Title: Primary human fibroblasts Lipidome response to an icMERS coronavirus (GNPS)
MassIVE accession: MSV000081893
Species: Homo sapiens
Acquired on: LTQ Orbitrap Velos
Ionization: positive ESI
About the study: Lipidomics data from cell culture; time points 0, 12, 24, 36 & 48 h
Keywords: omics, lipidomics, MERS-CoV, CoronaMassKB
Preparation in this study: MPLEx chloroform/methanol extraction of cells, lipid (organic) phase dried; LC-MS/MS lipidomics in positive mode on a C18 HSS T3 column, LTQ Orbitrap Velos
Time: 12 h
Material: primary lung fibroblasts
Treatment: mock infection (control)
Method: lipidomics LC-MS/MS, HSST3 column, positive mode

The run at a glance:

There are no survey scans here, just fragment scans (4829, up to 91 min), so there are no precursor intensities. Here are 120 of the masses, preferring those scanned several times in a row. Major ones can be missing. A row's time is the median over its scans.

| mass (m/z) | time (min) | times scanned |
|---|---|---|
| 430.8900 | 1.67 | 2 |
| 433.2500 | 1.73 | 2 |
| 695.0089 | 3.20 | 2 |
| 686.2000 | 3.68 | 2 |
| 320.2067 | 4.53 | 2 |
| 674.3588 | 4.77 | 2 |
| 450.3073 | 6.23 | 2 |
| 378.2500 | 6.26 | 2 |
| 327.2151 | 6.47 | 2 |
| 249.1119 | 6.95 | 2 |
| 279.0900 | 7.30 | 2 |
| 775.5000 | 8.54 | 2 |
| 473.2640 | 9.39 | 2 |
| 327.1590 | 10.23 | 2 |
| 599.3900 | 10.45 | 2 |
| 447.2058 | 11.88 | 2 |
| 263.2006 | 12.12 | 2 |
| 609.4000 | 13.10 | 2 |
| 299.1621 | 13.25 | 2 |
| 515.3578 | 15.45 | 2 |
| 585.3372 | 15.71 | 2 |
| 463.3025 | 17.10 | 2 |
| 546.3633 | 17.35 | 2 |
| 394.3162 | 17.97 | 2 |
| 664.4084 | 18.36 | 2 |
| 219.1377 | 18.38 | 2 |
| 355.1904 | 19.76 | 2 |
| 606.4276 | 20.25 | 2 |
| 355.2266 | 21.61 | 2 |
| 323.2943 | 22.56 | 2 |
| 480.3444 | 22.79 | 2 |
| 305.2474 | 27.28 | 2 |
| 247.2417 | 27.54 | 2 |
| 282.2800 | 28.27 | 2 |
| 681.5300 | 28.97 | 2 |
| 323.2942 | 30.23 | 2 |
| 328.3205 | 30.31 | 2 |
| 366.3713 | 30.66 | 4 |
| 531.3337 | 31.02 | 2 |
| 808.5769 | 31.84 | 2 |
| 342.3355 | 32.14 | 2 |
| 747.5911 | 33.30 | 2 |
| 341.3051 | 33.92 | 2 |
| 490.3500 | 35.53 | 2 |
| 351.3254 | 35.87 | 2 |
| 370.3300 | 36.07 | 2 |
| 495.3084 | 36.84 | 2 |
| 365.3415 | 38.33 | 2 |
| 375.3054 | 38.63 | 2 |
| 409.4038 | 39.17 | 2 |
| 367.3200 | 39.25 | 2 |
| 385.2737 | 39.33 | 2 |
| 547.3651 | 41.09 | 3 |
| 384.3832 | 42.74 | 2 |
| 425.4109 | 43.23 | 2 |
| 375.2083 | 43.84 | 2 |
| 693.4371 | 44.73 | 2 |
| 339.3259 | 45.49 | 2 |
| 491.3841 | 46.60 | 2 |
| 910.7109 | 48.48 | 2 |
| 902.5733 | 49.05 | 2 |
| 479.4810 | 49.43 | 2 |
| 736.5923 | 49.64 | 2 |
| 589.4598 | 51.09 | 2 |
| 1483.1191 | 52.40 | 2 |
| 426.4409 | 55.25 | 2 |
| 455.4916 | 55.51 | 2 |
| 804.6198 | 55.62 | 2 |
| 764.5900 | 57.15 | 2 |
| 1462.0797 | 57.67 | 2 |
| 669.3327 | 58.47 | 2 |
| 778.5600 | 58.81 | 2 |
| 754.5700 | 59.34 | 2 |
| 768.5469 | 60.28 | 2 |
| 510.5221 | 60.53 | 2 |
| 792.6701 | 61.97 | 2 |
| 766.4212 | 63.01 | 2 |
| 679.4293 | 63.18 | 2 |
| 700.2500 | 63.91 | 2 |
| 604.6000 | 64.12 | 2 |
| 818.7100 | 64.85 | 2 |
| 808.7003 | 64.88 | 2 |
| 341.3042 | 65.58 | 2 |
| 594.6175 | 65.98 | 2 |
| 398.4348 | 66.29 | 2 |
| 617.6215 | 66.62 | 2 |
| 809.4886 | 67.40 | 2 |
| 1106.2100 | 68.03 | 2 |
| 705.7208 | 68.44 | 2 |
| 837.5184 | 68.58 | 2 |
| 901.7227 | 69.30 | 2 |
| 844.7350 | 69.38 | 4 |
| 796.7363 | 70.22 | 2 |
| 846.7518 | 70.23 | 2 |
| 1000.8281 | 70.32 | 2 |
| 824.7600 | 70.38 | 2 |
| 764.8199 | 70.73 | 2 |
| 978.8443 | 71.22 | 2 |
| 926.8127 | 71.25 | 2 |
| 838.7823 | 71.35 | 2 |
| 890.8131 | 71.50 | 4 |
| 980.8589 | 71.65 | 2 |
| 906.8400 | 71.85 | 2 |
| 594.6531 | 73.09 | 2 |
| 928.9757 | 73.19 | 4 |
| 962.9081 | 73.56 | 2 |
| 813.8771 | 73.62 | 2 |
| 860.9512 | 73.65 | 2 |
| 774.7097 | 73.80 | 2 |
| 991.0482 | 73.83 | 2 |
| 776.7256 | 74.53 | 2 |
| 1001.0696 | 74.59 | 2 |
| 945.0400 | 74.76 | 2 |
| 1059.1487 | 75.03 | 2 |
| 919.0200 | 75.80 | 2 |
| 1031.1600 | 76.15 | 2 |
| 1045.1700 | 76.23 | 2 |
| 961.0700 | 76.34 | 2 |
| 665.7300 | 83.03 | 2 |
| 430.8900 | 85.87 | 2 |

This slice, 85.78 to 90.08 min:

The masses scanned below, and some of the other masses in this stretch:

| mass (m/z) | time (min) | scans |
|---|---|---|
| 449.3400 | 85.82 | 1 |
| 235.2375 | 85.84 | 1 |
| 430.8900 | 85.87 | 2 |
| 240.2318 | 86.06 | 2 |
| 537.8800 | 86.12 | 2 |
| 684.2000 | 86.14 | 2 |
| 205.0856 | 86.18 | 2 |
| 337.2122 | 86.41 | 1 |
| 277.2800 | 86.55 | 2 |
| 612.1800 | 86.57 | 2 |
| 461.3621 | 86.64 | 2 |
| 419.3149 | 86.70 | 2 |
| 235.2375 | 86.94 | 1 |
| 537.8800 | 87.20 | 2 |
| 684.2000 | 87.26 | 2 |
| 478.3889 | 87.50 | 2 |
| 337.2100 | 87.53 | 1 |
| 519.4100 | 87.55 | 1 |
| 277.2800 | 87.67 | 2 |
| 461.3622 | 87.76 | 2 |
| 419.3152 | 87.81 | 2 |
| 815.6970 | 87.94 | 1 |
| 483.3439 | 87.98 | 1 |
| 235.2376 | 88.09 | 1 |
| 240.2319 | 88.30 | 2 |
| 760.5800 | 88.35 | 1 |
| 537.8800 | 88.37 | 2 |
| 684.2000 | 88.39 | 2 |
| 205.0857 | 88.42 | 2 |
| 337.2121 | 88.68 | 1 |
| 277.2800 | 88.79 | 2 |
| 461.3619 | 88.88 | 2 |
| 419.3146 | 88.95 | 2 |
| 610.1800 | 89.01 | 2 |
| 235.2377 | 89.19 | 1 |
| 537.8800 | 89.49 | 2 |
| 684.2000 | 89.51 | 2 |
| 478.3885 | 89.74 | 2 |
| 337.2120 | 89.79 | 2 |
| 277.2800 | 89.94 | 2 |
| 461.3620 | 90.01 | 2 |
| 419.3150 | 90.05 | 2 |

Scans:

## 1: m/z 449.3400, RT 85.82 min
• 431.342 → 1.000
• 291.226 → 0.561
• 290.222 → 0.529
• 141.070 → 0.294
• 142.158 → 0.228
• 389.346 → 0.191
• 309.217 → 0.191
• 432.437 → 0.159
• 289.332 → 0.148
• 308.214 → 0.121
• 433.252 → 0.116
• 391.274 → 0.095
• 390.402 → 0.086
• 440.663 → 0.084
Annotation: Fragments with one fitting formula: 142.158 C9H20N+, 141.070 C11H9+. No formula scored well. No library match.

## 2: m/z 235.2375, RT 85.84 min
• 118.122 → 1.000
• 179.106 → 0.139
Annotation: Composition C12H31N2O2+; not identified further. Confidence 0.97.
Assigned peaks:
118.122 C6H16NO+ (loss of C6H15NO)

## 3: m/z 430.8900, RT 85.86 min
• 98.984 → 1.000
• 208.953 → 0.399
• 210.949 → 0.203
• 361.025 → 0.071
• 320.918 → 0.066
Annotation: Reads as inorganic or metal-containing ion. Confidence 0.80.

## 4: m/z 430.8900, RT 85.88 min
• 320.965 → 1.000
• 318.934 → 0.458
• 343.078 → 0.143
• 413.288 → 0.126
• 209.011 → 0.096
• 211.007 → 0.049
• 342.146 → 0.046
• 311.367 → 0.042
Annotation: Reads as inorganic or metal-containing ion. This scan alone may not settle the call. Confidence 0.76.

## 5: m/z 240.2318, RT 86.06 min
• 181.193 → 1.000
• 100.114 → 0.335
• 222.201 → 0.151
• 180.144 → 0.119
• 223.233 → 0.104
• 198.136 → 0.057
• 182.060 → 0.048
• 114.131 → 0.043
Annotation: Tentative composition C15H30NO+. This scan alone may not settle the call. Some main peaks are unassigned, so the spectrum may be mixed.

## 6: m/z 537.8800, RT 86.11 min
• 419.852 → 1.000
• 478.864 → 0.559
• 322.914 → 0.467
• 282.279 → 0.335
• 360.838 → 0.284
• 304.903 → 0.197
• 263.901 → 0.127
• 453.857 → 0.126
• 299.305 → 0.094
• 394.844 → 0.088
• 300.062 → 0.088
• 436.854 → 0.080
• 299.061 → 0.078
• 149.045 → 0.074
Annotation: Reads as inorganic or metal-containing ion. Confidence 0.80.

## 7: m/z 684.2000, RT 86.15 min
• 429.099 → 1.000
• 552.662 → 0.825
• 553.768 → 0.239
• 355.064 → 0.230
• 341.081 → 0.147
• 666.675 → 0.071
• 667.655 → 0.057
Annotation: Reads as siloxane background ion. This scan alone may not settle the call. Confidence 0.93.

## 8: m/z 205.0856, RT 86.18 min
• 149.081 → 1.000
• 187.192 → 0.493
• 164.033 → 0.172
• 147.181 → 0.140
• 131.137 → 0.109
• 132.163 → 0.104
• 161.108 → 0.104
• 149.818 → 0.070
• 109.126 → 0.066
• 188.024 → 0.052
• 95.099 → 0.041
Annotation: Tentative composition C12H13O3+. This scan alone may not settle the call. Some main peaks are unassigned, so the spectrum may be mixed.

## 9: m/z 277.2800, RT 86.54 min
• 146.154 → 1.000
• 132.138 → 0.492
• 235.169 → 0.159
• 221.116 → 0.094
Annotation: No formula scored well. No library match.

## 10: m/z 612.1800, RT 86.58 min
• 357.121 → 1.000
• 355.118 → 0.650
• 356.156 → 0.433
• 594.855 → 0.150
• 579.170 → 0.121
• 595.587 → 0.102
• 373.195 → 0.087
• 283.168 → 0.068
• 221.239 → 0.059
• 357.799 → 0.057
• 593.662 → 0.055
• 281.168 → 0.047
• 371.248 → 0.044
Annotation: Reads as siloxane background ion. This scan alone may not settle the call. Confidence 0.93.

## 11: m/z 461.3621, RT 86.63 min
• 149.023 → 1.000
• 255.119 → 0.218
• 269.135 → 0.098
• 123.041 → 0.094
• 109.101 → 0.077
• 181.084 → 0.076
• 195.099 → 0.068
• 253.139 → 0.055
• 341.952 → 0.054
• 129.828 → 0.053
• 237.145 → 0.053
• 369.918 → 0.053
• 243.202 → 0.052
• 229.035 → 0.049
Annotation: Likely formula C29H48O4 ([M+H]+, ion C29H49O4+). Confidence 0.86. Class: Benzene and substituted derivatives. This scan alone may not settle the call.
Assigned peaks:
181.084 C10H13O3+
149.023 C8H5O3+
109.101 C8H13+
Ranked candidates for C29H48O4 [M+H]+:
1-O-decyl 2-O-undecyl benzene-1,2-dicarboxylate, CCCCCCCCCCCOC(=O)c1ccccc1C(=O)OCCCCCCCCCC: 13%
2-henicosoxycarbonylbenzoic acid, CCCCCCCCCCCCCCCCCCCCCOC(=O)c1ccccc1C(=O)O: 8%
none of these: 79%

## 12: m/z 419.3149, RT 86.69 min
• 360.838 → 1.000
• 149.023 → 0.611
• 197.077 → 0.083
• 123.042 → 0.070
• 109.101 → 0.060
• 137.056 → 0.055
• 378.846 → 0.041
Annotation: Tentative composition C26H43O4+. This scan alone may not settle the call.

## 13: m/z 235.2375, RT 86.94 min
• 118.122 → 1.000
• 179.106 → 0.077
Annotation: Composition C12H31N2O2+; not identified further. Confidence 0.97.
Assigned peaks:
118.122 C6H16NO+ (loss of C6H15NO)

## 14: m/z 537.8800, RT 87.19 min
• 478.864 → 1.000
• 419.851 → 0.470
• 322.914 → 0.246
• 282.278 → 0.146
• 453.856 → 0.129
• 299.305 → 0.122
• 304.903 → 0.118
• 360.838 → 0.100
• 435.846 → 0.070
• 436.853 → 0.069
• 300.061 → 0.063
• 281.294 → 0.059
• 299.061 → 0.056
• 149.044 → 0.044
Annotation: Reads as inorganic or metal-containing ion. Confidence 0.80.

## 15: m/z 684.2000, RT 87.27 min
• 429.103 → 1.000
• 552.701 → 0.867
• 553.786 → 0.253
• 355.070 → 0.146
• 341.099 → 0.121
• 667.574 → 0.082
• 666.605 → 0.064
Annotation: Reads as siloxane background ion. This scan alone may not settle the call. Confidence 0.93.

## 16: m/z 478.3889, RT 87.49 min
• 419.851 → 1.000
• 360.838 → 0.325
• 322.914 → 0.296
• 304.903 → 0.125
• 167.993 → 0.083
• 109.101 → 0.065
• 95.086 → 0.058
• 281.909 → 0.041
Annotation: Tentative composition C29H52NO4+. This scan alone may not settle the call. Some main peaks are unassigned, so the spectrum may be mixed.

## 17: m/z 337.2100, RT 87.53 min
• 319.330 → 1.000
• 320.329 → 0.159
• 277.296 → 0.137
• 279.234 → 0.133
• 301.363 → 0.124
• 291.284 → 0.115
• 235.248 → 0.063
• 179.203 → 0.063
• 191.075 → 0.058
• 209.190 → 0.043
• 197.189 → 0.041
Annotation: Tentative composition C18H29N2O4+. This scan alone may not settle the call. Some main peaks are unassigned, so the spectrum may be mixed.

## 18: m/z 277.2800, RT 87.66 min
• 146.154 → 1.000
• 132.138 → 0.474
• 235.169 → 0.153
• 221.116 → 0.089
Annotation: No formula scored well. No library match.

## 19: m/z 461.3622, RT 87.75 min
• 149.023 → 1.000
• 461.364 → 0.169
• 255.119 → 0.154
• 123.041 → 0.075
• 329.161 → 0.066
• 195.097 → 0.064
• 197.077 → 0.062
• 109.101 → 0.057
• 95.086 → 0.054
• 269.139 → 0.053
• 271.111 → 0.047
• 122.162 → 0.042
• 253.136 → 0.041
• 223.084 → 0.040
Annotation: Likely formula C29H48O4 ([M+H]+, ion C29H49O4+). This scan alone may not settle the call. Confidence 0.72.
Assigned peaks:
461.364 precursor
149.023 C8H5O3+
109.101 C8H13+
95.086 C7H11+
Ranked candidates for C29H48O4 [M+H]+:
1-O-decyl 2-O-undecyl benzene-1,2-dicarboxylate, CCCCCCCCCCCOC(=O)c1ccccc1C(=O)OCCCCCCCCCC: 14%
2-henicosoxycarbonylbenzoic acid, CCCCCCCCCCCCCCCCCCCCCOC(=O)c1ccccc1C(=O)O: 5%
none of these: 81%

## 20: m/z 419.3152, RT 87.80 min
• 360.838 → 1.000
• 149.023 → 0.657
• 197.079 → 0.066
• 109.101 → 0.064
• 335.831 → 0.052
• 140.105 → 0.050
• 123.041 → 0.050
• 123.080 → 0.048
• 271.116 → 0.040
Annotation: Likely formula C26H42O4 ([M+H]+, ion C26H43O4+). Some main peaks are unassigned, so the spectrum may be mixed.

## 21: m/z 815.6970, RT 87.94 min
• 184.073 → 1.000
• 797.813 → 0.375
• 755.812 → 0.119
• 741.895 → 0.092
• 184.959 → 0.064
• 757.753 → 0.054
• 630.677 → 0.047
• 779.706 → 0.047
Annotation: Lipid: SM 42:1;O2 (C47H95N2O6P, [M+H]+).
Assigned peaks:
184.073 C5H15NO4P+

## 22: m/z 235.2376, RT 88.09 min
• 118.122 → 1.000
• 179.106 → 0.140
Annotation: Composition C12H31N2O2+; not identified further. Confidence 0.97.
Assigned peaks:
118.122 C6H16NO+ (loss of C6H15NO)

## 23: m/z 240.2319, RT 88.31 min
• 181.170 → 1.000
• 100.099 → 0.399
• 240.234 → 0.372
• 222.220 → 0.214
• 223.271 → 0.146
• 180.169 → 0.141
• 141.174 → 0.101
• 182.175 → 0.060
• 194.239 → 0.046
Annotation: Tentative composition C15H30NO+. This scan alone may not settle the call. Some main peaks are unassigned, so the spectrum may be mixed.

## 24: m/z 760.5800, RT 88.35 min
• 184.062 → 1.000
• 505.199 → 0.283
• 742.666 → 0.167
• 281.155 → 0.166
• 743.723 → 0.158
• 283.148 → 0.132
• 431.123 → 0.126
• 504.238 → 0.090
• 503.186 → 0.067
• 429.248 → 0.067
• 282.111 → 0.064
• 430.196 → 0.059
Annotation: Composition C42H83NO8P+; not identified further. This scan alone may not settle the call. Some main peaks are unassigned, so the spectrum may be mixed.

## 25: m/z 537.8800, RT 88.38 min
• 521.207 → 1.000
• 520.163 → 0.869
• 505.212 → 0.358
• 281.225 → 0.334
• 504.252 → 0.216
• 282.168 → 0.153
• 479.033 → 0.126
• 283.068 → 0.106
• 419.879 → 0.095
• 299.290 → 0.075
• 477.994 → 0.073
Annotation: Reads as inorganic or metal-containing ion. This scan alone may not settle the call. Confidence 0.78.

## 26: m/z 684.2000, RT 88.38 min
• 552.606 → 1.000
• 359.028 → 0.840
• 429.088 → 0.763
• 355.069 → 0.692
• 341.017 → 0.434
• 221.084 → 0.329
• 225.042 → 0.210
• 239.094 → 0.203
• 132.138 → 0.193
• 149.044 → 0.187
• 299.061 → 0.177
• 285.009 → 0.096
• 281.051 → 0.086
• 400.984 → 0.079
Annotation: Reads as siloxane background ion. Confidence 0.95.

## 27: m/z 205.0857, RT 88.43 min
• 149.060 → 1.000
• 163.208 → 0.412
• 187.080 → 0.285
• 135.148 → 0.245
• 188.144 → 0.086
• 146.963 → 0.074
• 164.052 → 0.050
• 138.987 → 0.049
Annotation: Tentative composition C12H13O3+. Confidence 0.86.
Assigned peaks:
149.060 C9H9O2+ (loss of C3H4O)
Ranked candidates for C12H12O3 [M+H]+:
O=C1CCCc2cc3c(cc21)OCCO3: 14%
O=C1CCC2CCOc3ccc(O)c1c32: 3%
none of these: 83%

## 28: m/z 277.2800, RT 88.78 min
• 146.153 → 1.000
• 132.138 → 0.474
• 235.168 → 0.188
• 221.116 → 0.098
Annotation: No formula scored well. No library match.

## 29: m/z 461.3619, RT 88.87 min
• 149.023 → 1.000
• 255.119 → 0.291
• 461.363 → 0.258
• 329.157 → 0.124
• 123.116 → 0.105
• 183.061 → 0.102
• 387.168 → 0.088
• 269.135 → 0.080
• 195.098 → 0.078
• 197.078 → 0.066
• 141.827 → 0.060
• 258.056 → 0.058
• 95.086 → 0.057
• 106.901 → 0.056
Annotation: Likely formula C29H48O4 ([M+H]+, ion C29H49O4+). Confidence 0.86. Class: Benzene and substituted derivatives. This scan alone may not settle the call.
Assigned peaks:
461.363 precursor
149.023 C8H5O3+
123.116 C9H15+
95.086 C7H11+
Ranked candidates for C29H48O4 [M+H]+:
1-O-decyl 2-O-undecyl benzene-1,2-dicarboxylate, CCCCCCCCCCCOC(=O)c1ccccc1C(=O)OCCCCCCCCCC: 20%
CCCCCCCCCCCCCCOC(=O)c1ccccc1C(=O)OC(C(C)C)C(C)C: 3%
2-O-heptan-2-yl 1-O-tetradecyl benzene-1,2-dicarboxylate, CCCCCCCCCCCCCCOC(=O)c1ccccc1C(=O)OC(C)CCCCC: 3%
none of these: 74%

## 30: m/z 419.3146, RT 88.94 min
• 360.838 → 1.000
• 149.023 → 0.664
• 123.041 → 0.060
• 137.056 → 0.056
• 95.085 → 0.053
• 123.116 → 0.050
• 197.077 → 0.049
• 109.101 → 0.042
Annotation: Likely formula C26H42O4 ([M+H]+, ion C26H43O4+).

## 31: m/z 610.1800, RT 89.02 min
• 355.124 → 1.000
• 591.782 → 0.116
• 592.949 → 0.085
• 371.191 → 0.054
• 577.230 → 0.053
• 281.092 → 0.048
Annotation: Reads as siloxane background ion. This scan alone may not settle the call. Confidence 0.93.

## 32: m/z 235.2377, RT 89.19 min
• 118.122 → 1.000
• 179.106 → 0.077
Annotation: Composition C12H31N2O2+; not identified further. Confidence 0.97.
Assigned peaks:
118.122 C6H16NO+ (loss of C6H15NO)

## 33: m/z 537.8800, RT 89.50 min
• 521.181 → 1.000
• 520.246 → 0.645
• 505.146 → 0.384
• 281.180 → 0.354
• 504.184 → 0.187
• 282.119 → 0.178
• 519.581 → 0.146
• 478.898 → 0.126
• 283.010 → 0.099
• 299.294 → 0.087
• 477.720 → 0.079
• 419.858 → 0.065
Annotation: Reads as inorganic or metal-containing ion. This scan alone may not settle the call. Confidence 0.78.

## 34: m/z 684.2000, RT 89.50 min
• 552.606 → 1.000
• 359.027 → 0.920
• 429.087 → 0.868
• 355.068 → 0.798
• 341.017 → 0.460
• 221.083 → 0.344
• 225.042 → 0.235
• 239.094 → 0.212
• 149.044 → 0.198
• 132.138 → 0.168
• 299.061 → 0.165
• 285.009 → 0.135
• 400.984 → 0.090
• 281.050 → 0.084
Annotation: Reads as siloxane background ion. Confidence 0.95.

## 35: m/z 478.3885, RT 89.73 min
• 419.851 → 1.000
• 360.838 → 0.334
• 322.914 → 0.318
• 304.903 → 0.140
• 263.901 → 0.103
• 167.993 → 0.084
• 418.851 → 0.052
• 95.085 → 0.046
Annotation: Tentative composition C29H52NO4+. This scan alone may not settle the call. Some main peaks are unassigned, so the spectrum may be mixed.

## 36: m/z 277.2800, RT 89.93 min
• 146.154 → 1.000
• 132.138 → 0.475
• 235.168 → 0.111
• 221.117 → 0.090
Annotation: No formula scored well. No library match.

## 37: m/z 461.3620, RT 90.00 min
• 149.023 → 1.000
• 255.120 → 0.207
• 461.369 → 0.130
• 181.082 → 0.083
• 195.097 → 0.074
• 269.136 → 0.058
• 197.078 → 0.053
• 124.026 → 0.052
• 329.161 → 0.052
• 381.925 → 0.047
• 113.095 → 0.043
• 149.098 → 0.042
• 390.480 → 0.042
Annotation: Tentative composition C29H49O4+. This scan alone may not settle the call. Confidence 0.72.
Assigned peaks:
149.023 C8H5O3+
113.095 C7H13O+
Ranked candidates for C29H48O4 [M+H]+:
1-O-decyl 2-O-undecyl benzene-1,2-dicarboxylate, CCCCCCCCCCCOC(=O)c1ccccc1C(=O)OCCCCCCCCCC: 13%
1-O-decyl 2-O-(9-methyldecyl) benzene-1,2-dicarboxylate, CCCCCCCCCCOC(=O)c1ccccc1C(=O)OCCCCCCCCC(C)C: 4%
CCCCCCCCCCCCCCOC(=O)c1ccccc1C(=O)OC(C)CCC(C)C: 3%
2-O-(8-methylnonyl) 1-O-undecyl benzene-1,2-dicarboxylate, CCCCCCCCCCCOC(=O)c1ccccc1C(=O)OCCCCCCCC(C)C: 3%
none of these: 77%

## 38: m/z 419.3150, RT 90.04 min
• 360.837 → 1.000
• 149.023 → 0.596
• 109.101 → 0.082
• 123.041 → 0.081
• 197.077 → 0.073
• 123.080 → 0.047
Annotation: Likely formula C26H42O4 ([M+H]+, ion C26H43O4+). Some main peaks are unassigned, so the spectrum may be mixed.

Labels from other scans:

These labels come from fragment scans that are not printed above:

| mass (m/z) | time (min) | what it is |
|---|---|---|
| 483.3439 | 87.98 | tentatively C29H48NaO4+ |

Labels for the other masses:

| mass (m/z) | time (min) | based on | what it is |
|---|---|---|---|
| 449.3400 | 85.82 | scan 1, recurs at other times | no label (perhaps background, or a peak's tail) |
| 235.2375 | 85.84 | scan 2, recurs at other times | C12H31N2O2+ (perhaps background, or a peak's tail) |
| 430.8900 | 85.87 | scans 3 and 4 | probably an inorganic or metal-containing ion |
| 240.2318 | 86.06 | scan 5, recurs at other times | tentatively C15H30NO+ (the spectrum may be mixed) (perhaps background, or a peak's tail) |
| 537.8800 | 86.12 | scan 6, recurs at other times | probably an inorganic or metal-containing ion (perhaps background, or a peak's tail) |
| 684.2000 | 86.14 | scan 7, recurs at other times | probably a siloxane background ion (perhaps background, or a peak's tail) |
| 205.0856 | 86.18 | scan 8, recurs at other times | tentatively C12H13O3+ (the spectrum may be mixed) (perhaps background, or a peak's tail) |
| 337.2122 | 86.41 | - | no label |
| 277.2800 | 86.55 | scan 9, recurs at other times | no label (perhaps background, or a peak's tail) |
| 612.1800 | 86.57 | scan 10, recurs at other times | probably a siloxane background ion (perhaps background, or a peak's tail) |
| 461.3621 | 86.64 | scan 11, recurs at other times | probably C29H48O4 [M+H]+ (perhaps background, or a peak's tail) |
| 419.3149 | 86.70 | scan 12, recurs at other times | tentatively C26H43O4+ (perhaps background, or a peak's tail) |
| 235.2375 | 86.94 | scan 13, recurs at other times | C12H31N2O2+ (perhaps background, or a peak's tail) |
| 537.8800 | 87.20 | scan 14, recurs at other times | probably an inorganic or metal-containing ion (perhaps background, or a peak's tail) |
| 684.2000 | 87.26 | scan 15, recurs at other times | probably a siloxane background ion (perhaps background, or a peak's tail) |
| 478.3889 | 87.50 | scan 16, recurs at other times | tentatively C29H52NO4+ (the spectrum may be mixed) (perhaps background, or a peak's tail) |
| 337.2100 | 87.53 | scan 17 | tentatively C18H29N2O4+ (the spectrum may be mixed) |
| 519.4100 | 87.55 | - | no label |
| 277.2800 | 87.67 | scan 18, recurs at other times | no label (perhaps background, or a peak's tail) |
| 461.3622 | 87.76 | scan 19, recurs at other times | probably C29H48O4 [M+H]+ (perhaps background, or a peak's tail) |
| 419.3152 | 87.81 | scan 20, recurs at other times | probably C26H42O4 [M+H]+ (the spectrum may be mixed) (perhaps background, or a peak's tail) |
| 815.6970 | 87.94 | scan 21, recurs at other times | SM 42:1;O2, C47H95N2O6P [M+H]+ (perhaps background, or a peak's tail) |
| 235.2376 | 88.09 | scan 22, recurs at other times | C12H31N2O2+ (perhaps background, or a peak's tail) |
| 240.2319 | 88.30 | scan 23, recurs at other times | tentatively C15H30NO+ (the spectrum may be mixed) (perhaps background, or a peak's tail) |
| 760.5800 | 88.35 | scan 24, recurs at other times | probably C42H83NO8P+ (the spectrum may be mixed) (perhaps background, or a peak's tail) |
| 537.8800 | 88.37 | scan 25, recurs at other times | probably an inorganic or metal-containing ion (perhaps background, or a peak's tail) |
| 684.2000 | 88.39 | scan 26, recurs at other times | probably a siloxane background ion (perhaps background, or a peak's tail) |
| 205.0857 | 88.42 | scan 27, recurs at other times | tentatively C12H13O3+ (perhaps background, or a peak's tail) |
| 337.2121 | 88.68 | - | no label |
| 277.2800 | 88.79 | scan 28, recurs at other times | no label (perhaps background, or a peak's tail) |
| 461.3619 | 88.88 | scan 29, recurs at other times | probably C29H48O4 [M+H]+ (perhaps background, or a peak's tail) |
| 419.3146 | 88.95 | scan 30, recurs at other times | probably C26H42O4 [M+H]+ (perhaps background, or a peak's tail) |
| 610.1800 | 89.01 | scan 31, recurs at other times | probably a siloxane background ion (perhaps background, or a peak's tail) |
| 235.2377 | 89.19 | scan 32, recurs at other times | C12H31N2O2+ (perhaps background, or a peak's tail) |
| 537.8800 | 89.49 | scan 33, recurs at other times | probably an inorganic or metal-containing ion (perhaps background, or a peak's tail) |
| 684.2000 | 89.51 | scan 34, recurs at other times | probably a siloxane background ion (perhaps background, or a peak's tail) |
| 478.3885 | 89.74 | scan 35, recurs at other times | tentatively C29H52NO4+ (the spectrum may be mixed) (perhaps background, or a peak's tail) |
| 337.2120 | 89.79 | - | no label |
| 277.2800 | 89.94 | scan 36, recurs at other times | no label (perhaps background, or a peak's tail) |
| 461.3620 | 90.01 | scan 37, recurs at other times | tentatively C29H49O4+ (perhaps background, or a peak's tail) |
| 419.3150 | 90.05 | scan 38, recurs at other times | probably C26H42O4 [M+H]+ (the spectrum may be mixed) (perhaps background, or a peak's tail) |